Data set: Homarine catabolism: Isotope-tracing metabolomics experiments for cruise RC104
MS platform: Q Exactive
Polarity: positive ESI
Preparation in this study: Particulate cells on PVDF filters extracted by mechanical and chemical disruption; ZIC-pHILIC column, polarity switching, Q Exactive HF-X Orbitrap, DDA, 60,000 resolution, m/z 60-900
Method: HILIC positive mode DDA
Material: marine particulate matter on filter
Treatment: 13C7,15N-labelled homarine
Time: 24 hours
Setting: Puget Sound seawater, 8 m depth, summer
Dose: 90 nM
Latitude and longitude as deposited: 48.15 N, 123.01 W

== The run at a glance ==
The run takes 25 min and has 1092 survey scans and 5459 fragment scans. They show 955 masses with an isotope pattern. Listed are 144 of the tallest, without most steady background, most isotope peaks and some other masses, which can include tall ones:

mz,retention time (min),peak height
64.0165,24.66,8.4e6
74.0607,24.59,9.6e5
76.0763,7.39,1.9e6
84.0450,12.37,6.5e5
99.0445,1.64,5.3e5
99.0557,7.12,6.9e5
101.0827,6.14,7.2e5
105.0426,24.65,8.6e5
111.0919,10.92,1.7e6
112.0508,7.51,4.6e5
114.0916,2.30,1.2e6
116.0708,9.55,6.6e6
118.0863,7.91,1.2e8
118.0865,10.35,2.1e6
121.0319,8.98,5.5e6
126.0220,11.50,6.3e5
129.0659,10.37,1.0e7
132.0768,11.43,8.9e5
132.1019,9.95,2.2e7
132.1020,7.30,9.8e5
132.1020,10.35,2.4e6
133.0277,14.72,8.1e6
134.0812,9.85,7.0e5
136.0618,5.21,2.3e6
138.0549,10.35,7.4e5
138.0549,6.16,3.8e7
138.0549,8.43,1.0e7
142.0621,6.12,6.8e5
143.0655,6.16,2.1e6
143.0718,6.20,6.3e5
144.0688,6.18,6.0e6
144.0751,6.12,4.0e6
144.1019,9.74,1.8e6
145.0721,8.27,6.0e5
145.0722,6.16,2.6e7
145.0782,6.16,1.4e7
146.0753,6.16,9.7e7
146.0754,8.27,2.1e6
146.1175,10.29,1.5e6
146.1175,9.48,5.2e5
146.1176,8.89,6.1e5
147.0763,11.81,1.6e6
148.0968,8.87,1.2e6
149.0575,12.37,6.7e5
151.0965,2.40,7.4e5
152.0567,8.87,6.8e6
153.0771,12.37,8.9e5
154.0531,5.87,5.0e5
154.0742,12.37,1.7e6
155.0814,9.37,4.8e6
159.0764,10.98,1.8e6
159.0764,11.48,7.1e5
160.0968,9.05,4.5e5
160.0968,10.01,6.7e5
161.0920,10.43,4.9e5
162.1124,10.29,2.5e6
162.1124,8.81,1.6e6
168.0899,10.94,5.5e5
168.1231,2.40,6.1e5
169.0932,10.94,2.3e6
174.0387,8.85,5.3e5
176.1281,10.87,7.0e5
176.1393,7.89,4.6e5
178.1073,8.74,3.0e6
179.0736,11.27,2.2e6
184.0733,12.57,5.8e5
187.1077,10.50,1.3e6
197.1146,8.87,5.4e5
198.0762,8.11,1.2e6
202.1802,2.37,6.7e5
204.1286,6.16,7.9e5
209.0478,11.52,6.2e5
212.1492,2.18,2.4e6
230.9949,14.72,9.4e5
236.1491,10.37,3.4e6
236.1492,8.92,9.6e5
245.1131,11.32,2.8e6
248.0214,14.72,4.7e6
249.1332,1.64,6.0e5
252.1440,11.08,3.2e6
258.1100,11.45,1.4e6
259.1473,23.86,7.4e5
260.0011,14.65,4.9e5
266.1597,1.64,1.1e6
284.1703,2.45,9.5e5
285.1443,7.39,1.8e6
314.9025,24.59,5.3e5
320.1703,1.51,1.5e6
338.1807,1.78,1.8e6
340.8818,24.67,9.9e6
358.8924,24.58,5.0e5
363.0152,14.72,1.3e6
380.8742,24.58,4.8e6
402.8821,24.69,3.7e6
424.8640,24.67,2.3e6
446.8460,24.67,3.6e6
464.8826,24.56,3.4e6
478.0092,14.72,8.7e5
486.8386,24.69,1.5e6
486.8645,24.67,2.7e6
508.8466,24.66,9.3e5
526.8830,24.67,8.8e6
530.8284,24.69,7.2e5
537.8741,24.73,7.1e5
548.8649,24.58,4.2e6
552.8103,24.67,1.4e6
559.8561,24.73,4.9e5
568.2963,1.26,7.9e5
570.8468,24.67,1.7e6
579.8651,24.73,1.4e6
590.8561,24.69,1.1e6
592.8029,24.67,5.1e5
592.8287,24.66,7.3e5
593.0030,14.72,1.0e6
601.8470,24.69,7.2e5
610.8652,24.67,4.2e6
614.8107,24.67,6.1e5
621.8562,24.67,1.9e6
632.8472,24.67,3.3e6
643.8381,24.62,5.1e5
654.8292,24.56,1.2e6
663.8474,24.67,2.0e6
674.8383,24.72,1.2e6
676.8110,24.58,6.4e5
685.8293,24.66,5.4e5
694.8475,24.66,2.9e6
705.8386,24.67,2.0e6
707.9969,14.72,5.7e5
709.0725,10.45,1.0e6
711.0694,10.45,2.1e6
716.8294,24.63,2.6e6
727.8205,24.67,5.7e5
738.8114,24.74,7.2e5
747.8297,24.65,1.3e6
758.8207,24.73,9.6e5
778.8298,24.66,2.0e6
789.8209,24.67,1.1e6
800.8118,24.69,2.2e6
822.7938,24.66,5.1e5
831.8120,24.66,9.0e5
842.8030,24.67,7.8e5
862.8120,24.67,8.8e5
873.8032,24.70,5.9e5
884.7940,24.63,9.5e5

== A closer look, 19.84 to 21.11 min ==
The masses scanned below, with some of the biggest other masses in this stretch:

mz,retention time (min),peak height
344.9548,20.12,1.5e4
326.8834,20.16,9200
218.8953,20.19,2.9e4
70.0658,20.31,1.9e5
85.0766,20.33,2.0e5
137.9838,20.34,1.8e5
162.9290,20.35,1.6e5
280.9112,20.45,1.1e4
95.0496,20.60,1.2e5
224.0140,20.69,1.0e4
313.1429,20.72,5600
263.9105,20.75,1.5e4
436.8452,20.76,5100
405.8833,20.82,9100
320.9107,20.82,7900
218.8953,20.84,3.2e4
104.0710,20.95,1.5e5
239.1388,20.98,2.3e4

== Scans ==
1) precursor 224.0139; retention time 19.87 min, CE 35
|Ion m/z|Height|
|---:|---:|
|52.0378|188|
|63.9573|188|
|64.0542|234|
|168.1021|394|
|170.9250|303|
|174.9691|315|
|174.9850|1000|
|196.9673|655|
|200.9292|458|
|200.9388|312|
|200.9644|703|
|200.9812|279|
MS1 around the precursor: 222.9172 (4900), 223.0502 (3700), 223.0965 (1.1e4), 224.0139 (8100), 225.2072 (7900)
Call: Likely inorganic or metal-containing ion. (p = 0.80)

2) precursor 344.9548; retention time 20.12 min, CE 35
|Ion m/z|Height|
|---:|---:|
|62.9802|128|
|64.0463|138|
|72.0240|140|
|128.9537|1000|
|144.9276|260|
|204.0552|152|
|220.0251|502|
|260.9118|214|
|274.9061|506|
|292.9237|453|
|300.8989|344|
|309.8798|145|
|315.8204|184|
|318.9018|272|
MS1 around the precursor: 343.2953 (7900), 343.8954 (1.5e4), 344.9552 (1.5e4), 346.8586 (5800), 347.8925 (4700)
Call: Likely inorganic or metal-containing ion. (p = 0.65)

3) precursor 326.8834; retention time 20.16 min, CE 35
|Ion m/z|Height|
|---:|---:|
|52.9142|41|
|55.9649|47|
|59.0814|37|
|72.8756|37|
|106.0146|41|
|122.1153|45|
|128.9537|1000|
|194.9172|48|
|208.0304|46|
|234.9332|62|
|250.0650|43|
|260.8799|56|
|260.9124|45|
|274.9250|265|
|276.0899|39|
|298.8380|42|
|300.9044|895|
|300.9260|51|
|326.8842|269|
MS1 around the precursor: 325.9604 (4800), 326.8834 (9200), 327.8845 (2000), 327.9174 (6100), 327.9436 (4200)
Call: Likely inorganic or metal-containing ion. (p = 0.80)

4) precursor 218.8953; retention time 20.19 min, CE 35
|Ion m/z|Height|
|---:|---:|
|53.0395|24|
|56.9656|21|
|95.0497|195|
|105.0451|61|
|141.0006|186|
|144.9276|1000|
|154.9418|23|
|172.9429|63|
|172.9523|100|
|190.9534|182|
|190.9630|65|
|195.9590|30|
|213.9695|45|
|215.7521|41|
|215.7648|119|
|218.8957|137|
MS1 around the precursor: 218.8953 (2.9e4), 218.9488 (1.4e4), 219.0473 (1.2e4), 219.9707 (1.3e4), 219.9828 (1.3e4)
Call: Likely inorganic or metal-containing ion. (p = 0.80) The spectrum may be mixed.

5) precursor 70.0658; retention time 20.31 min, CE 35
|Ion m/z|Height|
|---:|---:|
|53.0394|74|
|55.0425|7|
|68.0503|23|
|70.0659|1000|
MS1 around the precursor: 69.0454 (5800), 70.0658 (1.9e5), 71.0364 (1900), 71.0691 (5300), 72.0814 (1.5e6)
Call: Best ion formula, uncertain: C4H8N+. (p = 0.63).
Peak formulas, by exact mass:
m/z 70.0659 C4H8N+ (precursor)
m/z 53.0394 C4H5+ loss of NH3

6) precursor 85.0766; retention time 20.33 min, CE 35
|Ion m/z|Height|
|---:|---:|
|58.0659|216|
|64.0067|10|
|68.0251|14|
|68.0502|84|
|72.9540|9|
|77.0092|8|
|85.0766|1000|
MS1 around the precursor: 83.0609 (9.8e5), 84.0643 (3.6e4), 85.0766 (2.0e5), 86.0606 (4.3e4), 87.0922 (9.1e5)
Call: Losses from the precursor: NH3 to 68.0502, HCN to 58.0659. No confident formula. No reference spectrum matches.

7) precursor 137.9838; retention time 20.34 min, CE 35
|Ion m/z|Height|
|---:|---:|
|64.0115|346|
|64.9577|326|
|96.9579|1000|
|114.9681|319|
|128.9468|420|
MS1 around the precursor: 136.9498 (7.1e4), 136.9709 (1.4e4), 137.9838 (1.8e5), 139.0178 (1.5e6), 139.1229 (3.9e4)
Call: Likely inorganic or metal-containing ion. (p = 0.65)

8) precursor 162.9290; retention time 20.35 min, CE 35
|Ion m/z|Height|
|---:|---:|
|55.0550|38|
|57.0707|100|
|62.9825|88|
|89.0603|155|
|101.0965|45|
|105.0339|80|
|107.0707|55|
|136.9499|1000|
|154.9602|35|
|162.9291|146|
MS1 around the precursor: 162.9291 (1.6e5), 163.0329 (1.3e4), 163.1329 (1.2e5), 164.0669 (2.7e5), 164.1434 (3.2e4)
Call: No confident formula. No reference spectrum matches.

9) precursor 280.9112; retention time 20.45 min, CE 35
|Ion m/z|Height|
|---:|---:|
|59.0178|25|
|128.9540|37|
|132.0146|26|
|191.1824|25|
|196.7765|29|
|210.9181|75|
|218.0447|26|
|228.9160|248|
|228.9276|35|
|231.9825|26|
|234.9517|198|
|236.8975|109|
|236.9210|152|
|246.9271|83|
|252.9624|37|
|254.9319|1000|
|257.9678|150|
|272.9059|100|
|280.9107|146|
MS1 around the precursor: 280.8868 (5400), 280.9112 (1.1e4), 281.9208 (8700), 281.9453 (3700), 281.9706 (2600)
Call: Likely inorganic or metal-containing ion. (p = 0.80)

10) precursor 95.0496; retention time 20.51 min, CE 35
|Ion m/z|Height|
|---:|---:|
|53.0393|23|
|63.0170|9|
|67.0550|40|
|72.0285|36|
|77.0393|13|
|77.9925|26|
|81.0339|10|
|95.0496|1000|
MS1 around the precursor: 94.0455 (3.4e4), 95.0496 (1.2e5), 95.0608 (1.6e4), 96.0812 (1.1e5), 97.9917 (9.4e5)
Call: Losses from the precursor: H2O to 77.0393, CO to 67.0550, C2H2O to 53.0393. Low-mass fragments fit 81.0339 C5H5O+, 77.0393 C6H5+. No confident formula. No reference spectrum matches.

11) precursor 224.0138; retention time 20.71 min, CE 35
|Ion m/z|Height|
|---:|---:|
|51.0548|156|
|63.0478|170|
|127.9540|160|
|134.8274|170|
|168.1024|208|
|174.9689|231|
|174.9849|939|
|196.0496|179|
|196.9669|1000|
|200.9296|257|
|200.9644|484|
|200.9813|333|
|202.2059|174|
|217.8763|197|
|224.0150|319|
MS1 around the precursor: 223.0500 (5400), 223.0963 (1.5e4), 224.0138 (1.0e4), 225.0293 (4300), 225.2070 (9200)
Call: Likely inorganic or metal-containing ion. (p = 0.80)

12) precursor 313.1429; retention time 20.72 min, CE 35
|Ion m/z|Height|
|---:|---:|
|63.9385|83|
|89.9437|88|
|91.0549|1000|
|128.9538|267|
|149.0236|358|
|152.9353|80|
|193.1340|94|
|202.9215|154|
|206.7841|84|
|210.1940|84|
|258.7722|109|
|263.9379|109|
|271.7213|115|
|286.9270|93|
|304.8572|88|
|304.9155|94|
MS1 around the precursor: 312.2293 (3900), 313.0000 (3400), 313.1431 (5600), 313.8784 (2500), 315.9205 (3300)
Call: [M+H]+ of C19H20O4; a weak lead is Benzyl butyl phthalate, CCCCOC(=O)c1ccccc1C(=O)OCc1ccccc1 or something close to it. (p = 0.60).
Structure candidates for C19H20O4 [M+H]+, most likely first:
Benzyl butyl phthalate, CCCCOC(=O)c1ccccc1C(=O)OCc1ccccc1: 0.39
none of these: 0.61
Peak formulas, by exact mass:
m/z 149.0236 C8H5O3+
m/z 91.0549 C7H7+

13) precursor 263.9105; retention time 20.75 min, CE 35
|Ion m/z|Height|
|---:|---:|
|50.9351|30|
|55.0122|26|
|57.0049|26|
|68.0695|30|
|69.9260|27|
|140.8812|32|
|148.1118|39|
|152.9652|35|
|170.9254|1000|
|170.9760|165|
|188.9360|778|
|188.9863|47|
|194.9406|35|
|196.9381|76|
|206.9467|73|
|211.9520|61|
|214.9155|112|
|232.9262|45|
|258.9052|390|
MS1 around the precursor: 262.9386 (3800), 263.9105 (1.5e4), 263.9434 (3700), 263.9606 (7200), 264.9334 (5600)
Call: Likely inorganic or metal-containing ion. (p = 0.80)

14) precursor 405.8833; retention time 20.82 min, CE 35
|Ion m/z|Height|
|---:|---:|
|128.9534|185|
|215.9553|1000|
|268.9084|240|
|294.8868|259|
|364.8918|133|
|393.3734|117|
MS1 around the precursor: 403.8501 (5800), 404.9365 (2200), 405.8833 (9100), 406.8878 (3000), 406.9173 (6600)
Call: Likely inorganic or metal-containing ion. (p = 0.65)

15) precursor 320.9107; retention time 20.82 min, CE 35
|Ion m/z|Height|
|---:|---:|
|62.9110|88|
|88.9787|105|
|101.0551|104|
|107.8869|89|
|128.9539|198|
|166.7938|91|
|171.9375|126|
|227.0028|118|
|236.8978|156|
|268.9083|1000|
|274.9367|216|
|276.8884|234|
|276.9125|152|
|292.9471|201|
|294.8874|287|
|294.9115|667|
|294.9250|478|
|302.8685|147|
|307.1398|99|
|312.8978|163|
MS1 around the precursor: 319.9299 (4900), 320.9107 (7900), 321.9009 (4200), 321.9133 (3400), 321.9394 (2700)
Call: Likely inorganic or metal-containing ion. (p = 0.80)

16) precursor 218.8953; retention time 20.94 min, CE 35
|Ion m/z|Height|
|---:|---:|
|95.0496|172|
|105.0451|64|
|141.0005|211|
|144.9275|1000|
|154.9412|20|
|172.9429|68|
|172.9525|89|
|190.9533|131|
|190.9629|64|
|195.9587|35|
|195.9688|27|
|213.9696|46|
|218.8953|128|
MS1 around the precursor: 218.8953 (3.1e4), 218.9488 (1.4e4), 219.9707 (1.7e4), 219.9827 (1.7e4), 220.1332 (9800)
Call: Likely inorganic or metal-containing ion. (p = 0.80)

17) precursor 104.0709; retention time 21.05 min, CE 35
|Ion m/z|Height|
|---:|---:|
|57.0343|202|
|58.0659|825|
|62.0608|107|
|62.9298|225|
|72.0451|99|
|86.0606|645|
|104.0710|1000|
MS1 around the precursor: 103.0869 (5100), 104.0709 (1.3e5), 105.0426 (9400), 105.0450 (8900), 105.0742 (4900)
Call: Likely formula C4H9NO2 ([M+H]+, ion C4H10NO2+). (p = 0.97). Class: Carboxylic acids and derivatives.
Structure candidates for C4H9NO2 [M+H]+, most likely first:
3-aminoisobutanoic acid, CC(CN)C(=O)O: 0.46
none of these: 0.54
Peak formulas, by exact mass:
m/z 104.0710 C4H10NO2+ (precursor)
m/z 86.0606 C4H8NO+ loss of H2O
m/z 72.0451 C3H6NO+ loss of CH4O
m/z 62.0608 C2H8NO+ loss of C2H2O
m/z 58.0659 C3H8N+ loss of CH2O2
m/z 57.0343 C3H5O+ loss of CH5NO

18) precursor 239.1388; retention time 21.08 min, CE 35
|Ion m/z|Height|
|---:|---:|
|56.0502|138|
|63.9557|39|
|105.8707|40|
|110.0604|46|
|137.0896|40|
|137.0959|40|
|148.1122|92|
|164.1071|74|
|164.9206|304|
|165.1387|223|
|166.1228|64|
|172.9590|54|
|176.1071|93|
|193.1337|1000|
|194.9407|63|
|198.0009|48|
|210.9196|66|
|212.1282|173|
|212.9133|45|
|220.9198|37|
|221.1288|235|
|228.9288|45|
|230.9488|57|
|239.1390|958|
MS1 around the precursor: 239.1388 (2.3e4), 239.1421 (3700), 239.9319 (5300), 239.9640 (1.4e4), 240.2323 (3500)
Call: Composition C12H19N2O3+; not identified further. (p = 0.93).
Peak formulas, by exact mass:
m/z 239.1390 C12H19N2O3+ (precursor)
m/z 221.1288 C12H17N2O2+ loss of H2O
m/z 212.1282 C11H18NO3+ loss of HCN
m/z 193.1337 C11H17N2O+ loss of CH2O2
m/z 176.1071 C11H14NO+ loss of CH5NO2
m/z 166.1228 C10H16NO+ loss of C2H3NO2
m/z 165.1387 C10H17N2+ loss of C2H2O3
m/z 164.1071 C10H14NO+ loss of C2H5NO2
m/z 148.1122 C10H14N+ loss of C2H5NO3
m/z 110.0604 C6H8NO+
m/z 56.0502 C3H6N+

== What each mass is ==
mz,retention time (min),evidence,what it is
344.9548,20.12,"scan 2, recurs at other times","probably an inorganic or metal-containing ion (perhaps background, or a peak's tail)"
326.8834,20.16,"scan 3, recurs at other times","probably an inorganic or metal-containing ion (perhaps background, or a peak's tail)"
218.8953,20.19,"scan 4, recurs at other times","probably an inorganic or metal-containing ion (perhaps background, or a peak's tail)"
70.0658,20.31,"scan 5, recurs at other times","tentatively C4H8N+ (perhaps background, or a peak's tail)"
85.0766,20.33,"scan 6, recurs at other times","unlabelled (perhaps background, or a peak's tail)"
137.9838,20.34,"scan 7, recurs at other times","probably an inorganic or metal-containing ion (perhaps background, or a peak's tail)"
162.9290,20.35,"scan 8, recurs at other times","unlabelled (perhaps background, or a peak's tail)"
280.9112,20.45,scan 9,probably an inorganic or metal-containing ion
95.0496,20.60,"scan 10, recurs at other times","unlabelled (perhaps background, or a peak's tail)"
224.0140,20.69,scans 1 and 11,probably an inorganic or metal-containing ion
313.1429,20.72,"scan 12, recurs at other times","tentatively Benzyl butyl phthalate or an isomer, C19H20O4 [M+H]+, usually a lab contaminant (perhaps background, or a peak's tail)"
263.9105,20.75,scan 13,probably an inorganic or metal-containing ion
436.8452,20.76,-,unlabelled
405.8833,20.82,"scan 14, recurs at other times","probably an inorganic or metal-containing ion (perhaps background, or a peak's tail)"
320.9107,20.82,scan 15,probably an inorganic or metal-containing ion
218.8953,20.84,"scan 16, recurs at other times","probably an inorganic or metal-containing ion (perhaps background, or a peak's tail)"
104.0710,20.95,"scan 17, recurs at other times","probably C4H9NO2 [M+H]+ (perhaps background, or a peak's tail)"
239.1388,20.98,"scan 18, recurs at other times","C12H19N2O3+ (perhaps background, or a peak's tail)"